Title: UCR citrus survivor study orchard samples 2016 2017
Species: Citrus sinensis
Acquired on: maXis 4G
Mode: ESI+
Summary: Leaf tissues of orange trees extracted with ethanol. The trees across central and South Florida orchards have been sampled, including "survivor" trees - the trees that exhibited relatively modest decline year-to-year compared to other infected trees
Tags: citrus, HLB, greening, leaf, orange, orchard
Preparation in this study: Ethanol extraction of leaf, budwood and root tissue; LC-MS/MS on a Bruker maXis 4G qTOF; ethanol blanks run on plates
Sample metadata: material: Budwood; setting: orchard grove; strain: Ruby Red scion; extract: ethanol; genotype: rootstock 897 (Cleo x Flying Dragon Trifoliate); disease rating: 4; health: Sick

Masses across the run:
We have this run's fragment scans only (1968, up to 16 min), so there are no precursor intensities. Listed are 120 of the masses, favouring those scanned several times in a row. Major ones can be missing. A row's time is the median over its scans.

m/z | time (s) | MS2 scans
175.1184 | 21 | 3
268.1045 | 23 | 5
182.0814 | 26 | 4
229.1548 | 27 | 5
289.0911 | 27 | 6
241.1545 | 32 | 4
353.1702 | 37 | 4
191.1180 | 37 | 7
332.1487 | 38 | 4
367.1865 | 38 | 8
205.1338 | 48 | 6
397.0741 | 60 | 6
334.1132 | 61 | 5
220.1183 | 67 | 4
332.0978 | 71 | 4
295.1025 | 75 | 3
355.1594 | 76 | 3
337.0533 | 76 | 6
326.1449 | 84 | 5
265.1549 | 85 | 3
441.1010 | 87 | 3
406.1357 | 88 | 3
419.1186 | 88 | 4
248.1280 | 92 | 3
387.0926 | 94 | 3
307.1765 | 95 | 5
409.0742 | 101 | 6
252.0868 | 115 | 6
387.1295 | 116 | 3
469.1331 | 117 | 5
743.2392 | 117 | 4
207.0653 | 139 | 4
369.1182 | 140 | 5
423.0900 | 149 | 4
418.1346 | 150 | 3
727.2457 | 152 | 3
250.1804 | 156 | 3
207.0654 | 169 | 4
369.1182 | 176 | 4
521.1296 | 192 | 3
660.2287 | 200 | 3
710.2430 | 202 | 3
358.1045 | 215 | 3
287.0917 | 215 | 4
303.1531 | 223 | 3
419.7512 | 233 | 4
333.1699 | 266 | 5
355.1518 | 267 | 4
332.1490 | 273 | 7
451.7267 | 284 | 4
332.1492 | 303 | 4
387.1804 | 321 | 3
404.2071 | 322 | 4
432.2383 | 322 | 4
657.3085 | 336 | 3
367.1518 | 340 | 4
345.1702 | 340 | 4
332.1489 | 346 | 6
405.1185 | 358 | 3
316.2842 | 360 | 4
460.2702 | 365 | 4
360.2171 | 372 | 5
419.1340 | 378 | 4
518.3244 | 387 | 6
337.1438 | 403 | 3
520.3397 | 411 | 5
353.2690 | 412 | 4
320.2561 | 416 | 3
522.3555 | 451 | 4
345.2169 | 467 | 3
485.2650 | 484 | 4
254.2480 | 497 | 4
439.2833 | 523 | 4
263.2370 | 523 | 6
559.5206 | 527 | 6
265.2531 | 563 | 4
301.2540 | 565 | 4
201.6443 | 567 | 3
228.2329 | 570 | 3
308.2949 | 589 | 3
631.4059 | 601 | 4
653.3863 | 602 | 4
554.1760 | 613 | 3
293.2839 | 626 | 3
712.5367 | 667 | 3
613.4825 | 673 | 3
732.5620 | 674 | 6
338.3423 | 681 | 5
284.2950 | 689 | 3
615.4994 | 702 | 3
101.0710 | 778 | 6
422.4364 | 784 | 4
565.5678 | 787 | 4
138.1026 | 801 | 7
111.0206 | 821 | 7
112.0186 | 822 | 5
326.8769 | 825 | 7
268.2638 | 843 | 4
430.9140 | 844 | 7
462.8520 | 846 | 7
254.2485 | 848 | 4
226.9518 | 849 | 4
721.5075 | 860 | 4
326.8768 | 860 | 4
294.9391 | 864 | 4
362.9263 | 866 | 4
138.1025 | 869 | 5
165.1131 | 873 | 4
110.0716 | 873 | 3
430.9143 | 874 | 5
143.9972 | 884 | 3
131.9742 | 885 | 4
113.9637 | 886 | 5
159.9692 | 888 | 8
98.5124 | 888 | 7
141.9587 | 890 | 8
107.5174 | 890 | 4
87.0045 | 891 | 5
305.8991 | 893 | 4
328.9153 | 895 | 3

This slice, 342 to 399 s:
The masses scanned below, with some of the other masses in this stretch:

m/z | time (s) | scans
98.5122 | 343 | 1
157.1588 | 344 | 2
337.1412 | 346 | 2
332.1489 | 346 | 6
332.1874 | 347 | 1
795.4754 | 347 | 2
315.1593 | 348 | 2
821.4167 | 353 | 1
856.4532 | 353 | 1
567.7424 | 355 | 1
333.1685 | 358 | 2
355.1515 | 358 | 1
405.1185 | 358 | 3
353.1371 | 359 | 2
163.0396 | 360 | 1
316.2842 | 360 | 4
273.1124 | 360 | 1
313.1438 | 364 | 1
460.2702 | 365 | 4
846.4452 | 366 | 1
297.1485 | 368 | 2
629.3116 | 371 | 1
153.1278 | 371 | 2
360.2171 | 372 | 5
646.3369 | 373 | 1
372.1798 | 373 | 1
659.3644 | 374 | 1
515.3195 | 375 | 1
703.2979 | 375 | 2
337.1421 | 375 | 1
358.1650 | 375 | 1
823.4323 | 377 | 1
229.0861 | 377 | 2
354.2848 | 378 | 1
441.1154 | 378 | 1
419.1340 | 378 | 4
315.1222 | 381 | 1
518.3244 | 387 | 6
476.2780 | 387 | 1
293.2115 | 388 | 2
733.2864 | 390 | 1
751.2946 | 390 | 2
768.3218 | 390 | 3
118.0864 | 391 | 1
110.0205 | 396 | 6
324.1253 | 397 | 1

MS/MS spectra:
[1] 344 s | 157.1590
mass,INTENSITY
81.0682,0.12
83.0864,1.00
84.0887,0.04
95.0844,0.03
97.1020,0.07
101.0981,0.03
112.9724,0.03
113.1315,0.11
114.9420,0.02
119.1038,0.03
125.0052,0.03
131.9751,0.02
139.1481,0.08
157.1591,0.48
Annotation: Ion C10H21O+, likely [M+H]+ of C10H20O; structure open. This scan alone may not settle the call. (p = 0.84).
Chance of each structure for C10H20O [M+H]+: Menthol(-), CC1CCC(C(C)C)C(O)C1: 0.39 | Carvomenthol, CC(C)C1CCC(C)C(O)C1: 0.09 | p-Menthan-4-ol, CC1CCC(O)(C(C)C)CC1: 0.05 | none of these: 0.47
Annotated peaks: 83.0864 = C6H11+ loss of C4H10O | 97.1020 = C7H13+ loss of C3H8O | 139.1481 = C10H19+ loss of H2O | 157.1591 = precursor

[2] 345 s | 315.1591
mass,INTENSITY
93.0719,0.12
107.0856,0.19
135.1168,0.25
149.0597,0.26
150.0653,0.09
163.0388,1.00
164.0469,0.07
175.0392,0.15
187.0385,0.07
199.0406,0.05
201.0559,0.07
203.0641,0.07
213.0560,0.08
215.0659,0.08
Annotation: Ion C19H23O4+, likely [M+H]+ of C19H22O4; structure open. (p = 0.70).
Chance of each structure: CC(=CCOc1ccc2ccc(=O)oc2c1)CCC1OC1(C)C as [M+H]+: 0.12 | Marmin, CC(=CCOc1ccc2ccc(=O)oc2c1)CCC(O)C(C)(C)O as [M+H-H2O]+: 0.12 | C=C(C)C(O)CCC(C)=CCOc1ccc2ccc(=O)oc2c1 as [M+H]+: 0.06 | 7-(8-hydroxy-3,7-dimethylocta-2,6-dienoxy)chromen-2-one, CC(=CCCC(C)=CCOc1ccc2ccc(=O)oc2c1)CO as [M+H]+: 0.03 | none of these: 0.67
Annotated peaks: 107.0856 = C8H11+ | 135.1168 = C10H15+ loss of C9H8O4 | 149.0597 = C9H9O2+ loss of C10H14O2 | 163.0388 = C9H7O3+ loss of C10H16O | 175.0392 = C10H7O3+ loss of C9H16O | 187.0385 = C11H7O3+ loss of C8H16O

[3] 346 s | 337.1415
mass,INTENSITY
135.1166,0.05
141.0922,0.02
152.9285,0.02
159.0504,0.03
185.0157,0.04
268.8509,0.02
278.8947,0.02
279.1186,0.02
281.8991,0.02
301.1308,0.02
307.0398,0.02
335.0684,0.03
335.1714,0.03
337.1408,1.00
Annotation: Appears at about the same time as scan 2, and together they fit one molecule, C19H22O4, as [M+H]+ there and [M+Na]+ here. The ion is then C19H22NaO4+.

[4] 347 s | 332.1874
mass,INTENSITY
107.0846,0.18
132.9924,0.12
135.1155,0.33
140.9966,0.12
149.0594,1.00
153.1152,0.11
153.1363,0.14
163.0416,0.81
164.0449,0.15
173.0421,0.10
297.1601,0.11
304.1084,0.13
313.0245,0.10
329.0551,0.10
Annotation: Ion formula probably C19H26NO4+. This scan alone may not settle the call. (p = 0.88).
Annotated peaks: 149.0594 = C9H9O2+ loss of C10H17NO2

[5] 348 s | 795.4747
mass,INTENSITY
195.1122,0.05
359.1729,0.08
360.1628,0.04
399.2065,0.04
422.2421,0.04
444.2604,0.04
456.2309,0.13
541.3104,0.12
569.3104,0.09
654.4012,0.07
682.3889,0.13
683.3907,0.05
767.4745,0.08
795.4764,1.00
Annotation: [M+H]+ of C41H62N8O8; probably CC(C)CC1N=C(O)C(CC(C)C)N=C(O)C(CC(C)C)N=C(O)CN=C(O)CN=C(O)C(Cc2ccccc2)N=C(O)C2CCCN2C(=O)C2CCCN2C1=O or a near isomer. (p = 0.83). Likely class: Carboxylic acids and derivatives.
Annotated peaks: 195.1122 = C10H15N2O2+ | 360.1628 = C12H22N7O6+ | 399.2065 = C26H27N2O2+ | 456.2309 = C30H32O4+• | 795.4764 = precursor

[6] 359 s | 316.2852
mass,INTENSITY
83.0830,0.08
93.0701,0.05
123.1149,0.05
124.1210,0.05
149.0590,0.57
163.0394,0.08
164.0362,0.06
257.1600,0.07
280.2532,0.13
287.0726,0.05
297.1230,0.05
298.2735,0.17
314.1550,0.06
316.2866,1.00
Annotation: Ion formula probably C18H38NO3+.

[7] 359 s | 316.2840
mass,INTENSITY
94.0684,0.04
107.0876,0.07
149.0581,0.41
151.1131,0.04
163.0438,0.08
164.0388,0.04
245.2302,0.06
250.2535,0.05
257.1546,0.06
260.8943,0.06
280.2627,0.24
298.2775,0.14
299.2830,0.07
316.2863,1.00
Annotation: Ion formula probably C18H38NO3+.

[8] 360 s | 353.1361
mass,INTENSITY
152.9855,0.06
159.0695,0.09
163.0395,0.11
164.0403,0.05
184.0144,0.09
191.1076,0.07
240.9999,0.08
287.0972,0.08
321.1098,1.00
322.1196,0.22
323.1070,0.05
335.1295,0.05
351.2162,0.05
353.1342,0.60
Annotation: Ion formula probably C19H22NaO5+. (p = 0.73).
Annotated peaks: 163.0395 = C9H7O3+ loss of C10H15NaO2 | 191.1076 = C12H15O2+ loss of C7H7NaO3 | 321.1098 = C18H18NaO4+ loss of CH4O | 353.1342 = precursor

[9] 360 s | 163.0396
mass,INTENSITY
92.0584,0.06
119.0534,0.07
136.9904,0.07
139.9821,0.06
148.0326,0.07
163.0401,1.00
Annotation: Ion formula probably C9H7O3+. Possibly formed in the source.

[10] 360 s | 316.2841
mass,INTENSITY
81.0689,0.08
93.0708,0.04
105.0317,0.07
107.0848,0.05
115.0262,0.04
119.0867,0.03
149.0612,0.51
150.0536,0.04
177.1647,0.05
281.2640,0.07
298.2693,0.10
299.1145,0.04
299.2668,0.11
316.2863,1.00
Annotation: Ion formula probably C18H38NO3+. This scan alone may not settle the call.

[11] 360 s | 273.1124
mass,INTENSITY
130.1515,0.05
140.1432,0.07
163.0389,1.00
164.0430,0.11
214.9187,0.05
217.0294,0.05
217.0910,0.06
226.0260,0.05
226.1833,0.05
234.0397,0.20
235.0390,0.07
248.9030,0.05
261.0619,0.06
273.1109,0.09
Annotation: Ion formula probably C16H17O4+. (p = 0.81).
Chance of each structure for C16H16O4 [M+H]+: methyl 2,3-dihydroxy-6-(2-phenylethyl)benzoate, COC(=O)c1c(CCc2ccccc2)ccc(O)c1O: 0.05 | Marminal, CC(=CCOc1ccc2ccc(=O)oc2c1)CCC=O: 0.05 | 2-oxo-2H-chromen-7-yl cyclohexanecarboxylate, O=C(Oc1ccc2ccc(=O)oc2c1)C1CCCCC1: 0.04 | none of these: 0.86
Annotated peaks: 163.0389 = C9H7O3+ loss of C7H10O | 273.1109 = precursor

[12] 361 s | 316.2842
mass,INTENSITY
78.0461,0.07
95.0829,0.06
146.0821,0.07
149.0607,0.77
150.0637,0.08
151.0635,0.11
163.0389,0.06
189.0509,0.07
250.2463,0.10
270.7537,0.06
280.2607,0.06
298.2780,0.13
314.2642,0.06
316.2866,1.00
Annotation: The ion is C18H38NO3+. This scan alone may not settle the call.

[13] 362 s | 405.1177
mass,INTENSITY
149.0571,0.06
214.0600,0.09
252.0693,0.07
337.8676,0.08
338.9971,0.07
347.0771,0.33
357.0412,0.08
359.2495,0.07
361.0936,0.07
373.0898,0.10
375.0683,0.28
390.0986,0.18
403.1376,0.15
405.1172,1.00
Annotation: The ion is C20H21O9+. This scan alone may not settle the call.

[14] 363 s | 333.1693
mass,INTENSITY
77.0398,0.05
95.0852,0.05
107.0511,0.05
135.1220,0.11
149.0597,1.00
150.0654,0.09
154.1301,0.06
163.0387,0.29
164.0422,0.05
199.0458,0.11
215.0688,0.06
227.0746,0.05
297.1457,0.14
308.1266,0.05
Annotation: Ion formula probably C19H25O5+. (p = 0.80).
Annotated peaks: 95.0852 = C7H11+ | 149.0597 = C9H9O2+ loss of C10H16O3 | 163.0387 = C9H7O3+ loss of C10H18O2

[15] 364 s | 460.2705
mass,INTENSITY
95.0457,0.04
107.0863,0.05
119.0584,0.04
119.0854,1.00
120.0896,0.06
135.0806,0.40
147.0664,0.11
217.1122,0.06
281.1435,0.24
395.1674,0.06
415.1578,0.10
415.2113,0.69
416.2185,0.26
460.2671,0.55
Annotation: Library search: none. No confident formula. Losses from the precursor: C2H7N to 415.2113. Low-mass fragments fit 135.0806 C9H11O+, 119.0854 C9H11+.

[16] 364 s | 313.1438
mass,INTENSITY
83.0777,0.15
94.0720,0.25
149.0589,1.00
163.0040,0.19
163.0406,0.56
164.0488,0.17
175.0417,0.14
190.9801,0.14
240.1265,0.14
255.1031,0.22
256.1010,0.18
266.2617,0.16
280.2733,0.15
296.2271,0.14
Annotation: Ion formula probably C19H21O4+. Much of the strong signal is not assigned to this ion.

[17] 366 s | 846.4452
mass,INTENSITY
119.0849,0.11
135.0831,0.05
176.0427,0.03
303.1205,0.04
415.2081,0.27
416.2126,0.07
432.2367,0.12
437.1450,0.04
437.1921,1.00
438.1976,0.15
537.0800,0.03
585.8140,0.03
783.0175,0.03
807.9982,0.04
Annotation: Ion formula probably C48H64NO12+. This ion alone may not settle the call. (p = 0.76).
Annotated peaks: 119.0849 = C9H11+ | 432.2367 = C24H34NO6+ | 437.1450 = C21H25O10+ | 437.1921 = C33H25O+

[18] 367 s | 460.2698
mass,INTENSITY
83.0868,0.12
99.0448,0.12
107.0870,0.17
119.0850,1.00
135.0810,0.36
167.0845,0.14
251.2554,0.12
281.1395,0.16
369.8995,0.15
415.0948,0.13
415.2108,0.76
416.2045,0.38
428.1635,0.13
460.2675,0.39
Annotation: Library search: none. No confident formula. Losses from the precursor: C2H7N to 415.2108. Low-mass fragments fit 135.0810 C9H11O+, 119.0850 C9H11+, 99.0448 C5H7O2+.

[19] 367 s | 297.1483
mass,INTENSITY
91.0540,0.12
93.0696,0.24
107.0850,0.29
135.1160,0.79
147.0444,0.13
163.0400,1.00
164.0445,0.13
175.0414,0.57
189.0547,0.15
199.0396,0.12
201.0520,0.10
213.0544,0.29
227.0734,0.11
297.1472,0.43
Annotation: Ion formula probably C19H21O3+. Possibly formed in the source. (p = 0.65).
Annotated peaks: 91.0540 = C7H7+ | 93.0696 = C7H9+ | 107.0850 = C8H11+ loss of C11H10O3 | 135.1160 = C10H15+ loss of C9H6O3 | 147.0444 = C9H7O2+ loss of C10H14O | 163.0400 = C9H7O3+ loss of C10H14 | 189.0547 = C11H9O3+ loss of C8H12 | 199.0396 = C12H7O3+ loss of C7H14 | 213.0544 = C13H9O3+ loss of C6H12 | 297.1472 = precursor

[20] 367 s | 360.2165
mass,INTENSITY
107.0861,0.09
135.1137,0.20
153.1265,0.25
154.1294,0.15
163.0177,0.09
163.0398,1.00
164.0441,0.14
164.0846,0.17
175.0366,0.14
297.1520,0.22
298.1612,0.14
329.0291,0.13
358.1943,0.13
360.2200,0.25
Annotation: Ion formula probably C21H30NO4+.

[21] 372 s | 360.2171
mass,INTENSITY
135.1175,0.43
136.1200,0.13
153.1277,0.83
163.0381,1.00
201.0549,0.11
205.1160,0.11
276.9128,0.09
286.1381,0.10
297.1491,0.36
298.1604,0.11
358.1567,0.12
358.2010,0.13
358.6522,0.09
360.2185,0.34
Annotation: Ion formula probably C21H30NO4+. (p = 0.84).
Annotated peaks: 135.1175 = C10H15+ | 153.1277 = C10H17O+ | 201.0549 = C12H9O3+ loss of C9H21NO | 297.1491 = C19H21O3+ | 360.2185 = precursor

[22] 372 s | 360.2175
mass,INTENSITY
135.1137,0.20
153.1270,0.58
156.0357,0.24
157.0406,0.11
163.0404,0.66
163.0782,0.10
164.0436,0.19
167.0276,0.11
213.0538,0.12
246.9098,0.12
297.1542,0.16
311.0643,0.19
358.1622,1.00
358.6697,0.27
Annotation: Ion formula probably C21H30NO4+. Much of the strong signal is not assigned to this ion.

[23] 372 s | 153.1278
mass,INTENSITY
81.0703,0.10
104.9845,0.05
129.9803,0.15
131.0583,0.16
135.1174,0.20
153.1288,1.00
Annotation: Ion C10H17O+, likely [M+H]+ of C10H16O; structure open.

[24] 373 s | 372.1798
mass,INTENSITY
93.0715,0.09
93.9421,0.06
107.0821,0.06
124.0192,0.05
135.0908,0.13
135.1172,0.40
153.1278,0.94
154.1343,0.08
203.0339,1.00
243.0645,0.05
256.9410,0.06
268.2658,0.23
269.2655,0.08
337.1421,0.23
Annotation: Ion C21H26NO5+, likely [M+NH4]+ of C21H22O5; structure open. This scan alone may not settle the call. (p = 0.76).
Chance of each structure for C21H22O5 [M+NH4]+: Epoxybergamottin, CC(=CCOc1c2ccoc2cc2oc(=O)ccc12)CCC1OC1(C)C: 0.11 | CC(=CCOc1c2occc2cc2ccc(=O)oc12)CC=CC(C)(C)O: 0.11 | Lansiumarin C, C=C(C)C(O)CCC(C)=CCOc1c2occc2cc2ccc(=O)oc12: 0.08 | none of these: 0.70
Annotated peaks: 135.1172 = C10H15+ | 153.1278 = C10H17O+ | 203.0339 = C11H7O4+ loss of C10H19NO | 243.0645 = C14H11O4+ loss of C7H15NO

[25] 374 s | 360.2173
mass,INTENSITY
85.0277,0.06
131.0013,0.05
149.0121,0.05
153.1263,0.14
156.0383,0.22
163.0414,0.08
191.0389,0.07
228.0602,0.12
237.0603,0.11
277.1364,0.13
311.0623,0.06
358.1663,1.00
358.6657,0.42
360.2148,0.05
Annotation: Ion formula probably C21H30NO4+. This scan alone may not settle the call. Much of the strong signal is not assigned to this ion.

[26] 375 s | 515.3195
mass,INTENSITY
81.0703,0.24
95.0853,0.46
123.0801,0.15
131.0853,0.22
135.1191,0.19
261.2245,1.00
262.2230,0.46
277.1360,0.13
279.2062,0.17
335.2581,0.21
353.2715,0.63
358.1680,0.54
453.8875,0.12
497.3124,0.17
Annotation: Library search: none. No confident formula. Low-mass fragments fit 131.0853 C10H11+, 95.0853 C7H11+, 81.0703 C6H9+.

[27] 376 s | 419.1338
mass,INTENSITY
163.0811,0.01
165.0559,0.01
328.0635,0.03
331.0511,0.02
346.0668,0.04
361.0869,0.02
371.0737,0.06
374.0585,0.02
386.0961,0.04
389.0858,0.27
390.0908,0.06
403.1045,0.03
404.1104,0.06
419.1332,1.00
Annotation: Ion C21H23O9+, likely [M+H]+ of C21H22O9; structure open. (p = 0.84). Likely class: Flavonoids. This scan alone may not settle the call.
Chance of each structure for C21H22O9 [M+H]+: Natsudaidain, COc1ccc(-c2oc3c(OC)c(OC)c(OC)c(OC)c3c(=O)c2O)cc1OC: 0.06 | 8-Hydroxy-3,5,7,3',4',5'-hexamethoxyflavone, COc1cc(-c2oc3c(O)c(OC)cc(OC)c3c(=O)c2OC)cc(OC)c1OC: 0.04 | none of these: 0.90
Annotated peaks: 389.0858 = C19H17O9+ loss of C2H6 | 403.1045 = C20H19O9+ loss of CH4 | 404.1104 = C20H20O9+• | 419.1332 = precursor

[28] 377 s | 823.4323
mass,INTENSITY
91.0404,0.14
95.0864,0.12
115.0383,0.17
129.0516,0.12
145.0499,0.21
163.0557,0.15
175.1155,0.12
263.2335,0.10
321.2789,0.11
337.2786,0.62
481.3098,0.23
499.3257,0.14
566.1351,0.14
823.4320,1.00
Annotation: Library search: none. No confident formula. Losses from the precursor: C12H20O10 to 499.3257. Low-mass fragments fit 145.0499 C6H9O4+.

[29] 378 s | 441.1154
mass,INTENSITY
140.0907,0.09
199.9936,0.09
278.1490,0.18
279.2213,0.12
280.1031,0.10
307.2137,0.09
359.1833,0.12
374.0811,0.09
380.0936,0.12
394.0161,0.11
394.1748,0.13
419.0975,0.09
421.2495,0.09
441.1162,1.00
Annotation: Elutes with scan 27, and the two masses fit one molecule, C21H22O9, as [M+H]+ there and [M+Na]+ here. That would make the ion C21H22NaO9+.

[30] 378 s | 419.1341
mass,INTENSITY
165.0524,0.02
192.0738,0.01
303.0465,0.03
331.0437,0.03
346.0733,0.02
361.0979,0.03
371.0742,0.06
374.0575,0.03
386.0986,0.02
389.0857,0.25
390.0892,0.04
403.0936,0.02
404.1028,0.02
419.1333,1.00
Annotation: Ion C21H23O9+, likely [M+H]+ of C21H22O9; structure open. (p = 0.81). Likely class: Flavonoids. This scan alone may not settle the call.
Chance of each structure for C21H22O9 [M+H]+: Natsudaidain, COc1ccc(-c2oc3c(OC)c(OC)c(OC)c(OC)c3c(=O)c2O)cc1OC: 0.18 | 4'-Hydroxy-3,5,6,7,3',5'-hexamethoxyflavone, COc1cc(-c2oc3cc(OC)c(OC)c(OC)c3c(=O)c2OC)cc(OC)c1O: 0.03 | 8-Hydroxy-3,5,7,3',4',5'-hexamethoxyflavone, COc1cc(-c2oc3c(O)c(OC)cc(OC)c3c(=O)c2OC)cc(OC)c1OC: 0.03 | none of these: 0.76
Annotated peaks: 331.0437 = C16H11O8+ loss of C5H12O | 389.0857 = C19H17O9+ loss of C2H6 | 419.1333 = precursor

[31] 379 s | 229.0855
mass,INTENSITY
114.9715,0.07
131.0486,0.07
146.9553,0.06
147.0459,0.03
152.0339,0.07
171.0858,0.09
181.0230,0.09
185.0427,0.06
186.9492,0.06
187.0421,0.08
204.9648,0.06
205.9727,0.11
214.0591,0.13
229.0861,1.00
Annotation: The ion is C14H13O3+. This scan alone may not settle the call.

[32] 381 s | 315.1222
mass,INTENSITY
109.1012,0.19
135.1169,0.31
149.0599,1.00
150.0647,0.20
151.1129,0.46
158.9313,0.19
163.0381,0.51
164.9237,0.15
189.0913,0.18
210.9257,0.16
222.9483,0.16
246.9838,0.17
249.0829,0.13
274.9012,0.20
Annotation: Ion formula probably C18H19O5+.

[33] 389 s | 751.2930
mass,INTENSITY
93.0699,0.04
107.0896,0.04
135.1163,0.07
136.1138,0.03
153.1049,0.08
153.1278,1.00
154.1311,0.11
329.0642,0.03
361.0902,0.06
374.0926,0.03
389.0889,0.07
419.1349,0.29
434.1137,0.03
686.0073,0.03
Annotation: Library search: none. No confident formula. Low-mass fragments fit 153.1278 C10H17O+, 135.1163 C10H15+.

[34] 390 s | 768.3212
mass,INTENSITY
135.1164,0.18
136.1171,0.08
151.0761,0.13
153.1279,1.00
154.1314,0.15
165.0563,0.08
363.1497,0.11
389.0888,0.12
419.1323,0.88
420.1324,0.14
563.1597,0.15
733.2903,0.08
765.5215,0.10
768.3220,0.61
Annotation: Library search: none. No confident formula. Low-mass fragments fit 153.1279 C10H17O+, 151.0761 C9H11O2+, 135.1164 C10H15+.

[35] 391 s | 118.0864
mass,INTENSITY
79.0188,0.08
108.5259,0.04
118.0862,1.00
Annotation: Ion formula probably C5H12NO2+. This scan alone may not settle the call.

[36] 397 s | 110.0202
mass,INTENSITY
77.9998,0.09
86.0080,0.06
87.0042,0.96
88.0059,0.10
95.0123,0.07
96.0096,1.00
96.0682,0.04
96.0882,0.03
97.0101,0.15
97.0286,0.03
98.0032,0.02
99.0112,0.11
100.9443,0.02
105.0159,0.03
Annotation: Reads as inorganic or metal-containing ion. This scan alone may not settle the call. (p = 0.90)

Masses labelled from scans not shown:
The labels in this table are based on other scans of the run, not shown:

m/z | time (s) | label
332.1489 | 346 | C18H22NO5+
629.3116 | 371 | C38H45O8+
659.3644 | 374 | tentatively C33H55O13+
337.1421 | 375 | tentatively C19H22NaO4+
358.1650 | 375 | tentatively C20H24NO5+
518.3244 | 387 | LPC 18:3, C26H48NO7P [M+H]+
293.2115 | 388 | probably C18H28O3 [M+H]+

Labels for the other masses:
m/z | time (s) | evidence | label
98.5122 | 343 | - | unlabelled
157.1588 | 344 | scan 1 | probably C10H20O [M+H]+
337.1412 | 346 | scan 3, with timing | probably [M+Na]+ of the molecule that gives 315.1593 (C19H22O4)
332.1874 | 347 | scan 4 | tentatively C19H26NO4+
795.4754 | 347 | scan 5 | likely CC(C)CC1N=C(O)C(CC(C)C)N=C(O)C(CC(C)C)N=C(O)CN=C(O)CN=C(O)C(Cc2ccccc2)N=C(O)C2CCCN2C(=O)C2CCCN2C1=O or an isomer, C41H62N8O8 [M+H]+
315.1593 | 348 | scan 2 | probably C19H22O4 [M+H]+
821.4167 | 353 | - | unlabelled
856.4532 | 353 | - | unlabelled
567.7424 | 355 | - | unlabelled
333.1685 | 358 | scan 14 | tentatively C19H25O5+
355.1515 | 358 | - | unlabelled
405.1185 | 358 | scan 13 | probably C20H21O9+
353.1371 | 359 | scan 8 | tentatively C19H22NaO5+
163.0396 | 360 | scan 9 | tentatively C9H7O3+
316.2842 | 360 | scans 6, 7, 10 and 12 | tentatively C18H38NO3+
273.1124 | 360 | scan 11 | tentatively C16H17O4+
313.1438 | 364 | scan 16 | tentatively C19H21O4+ (the spectrum may be mixed)
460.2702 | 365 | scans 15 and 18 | unlabelled
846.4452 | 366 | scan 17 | tentatively C48H64NO12+
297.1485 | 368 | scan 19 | tentatively C19H21O3+
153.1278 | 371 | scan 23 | probably C10H16O [M+H]+
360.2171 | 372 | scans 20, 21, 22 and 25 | tentatively C21H30NO4+
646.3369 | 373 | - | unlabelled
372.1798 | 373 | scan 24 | probably C21H22O5 [M+NH4]+
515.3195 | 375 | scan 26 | unlabelled
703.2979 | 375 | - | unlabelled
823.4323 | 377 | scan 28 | unlabelled
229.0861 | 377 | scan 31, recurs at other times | probably C14H13O3+ (perhaps background, or a peak's tail)
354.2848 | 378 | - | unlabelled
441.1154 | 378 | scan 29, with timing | probably [M+Na]+ of the molecule that gives 419.1340 (C21H22O9)
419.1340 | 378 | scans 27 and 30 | probably C21H22O9 [M+H]+
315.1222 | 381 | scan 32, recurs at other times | tentatively C18H19O5+ (perhaps background, or a peak's tail)
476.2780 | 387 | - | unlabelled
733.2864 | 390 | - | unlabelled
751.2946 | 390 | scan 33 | unlabelled
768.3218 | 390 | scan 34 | unlabelled
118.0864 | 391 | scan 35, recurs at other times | tentatively C5H12NO2+ (perhaps background, or a peak's tail)
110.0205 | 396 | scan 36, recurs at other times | probably an inorganic or metal-containing ion (perhaps background, or a peak's tail)
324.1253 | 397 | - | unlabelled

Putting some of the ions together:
- At 348 s, 2 masses probably come from one molecule, C19H22O4: 315.1593 [M+H]+ and 337.1412 [M+Na]+.
- At 378 s, 2 masses probably come from one molecule, C21H22O9: 419.1340 [M+H]+ and 441.1154 [M+Na]+.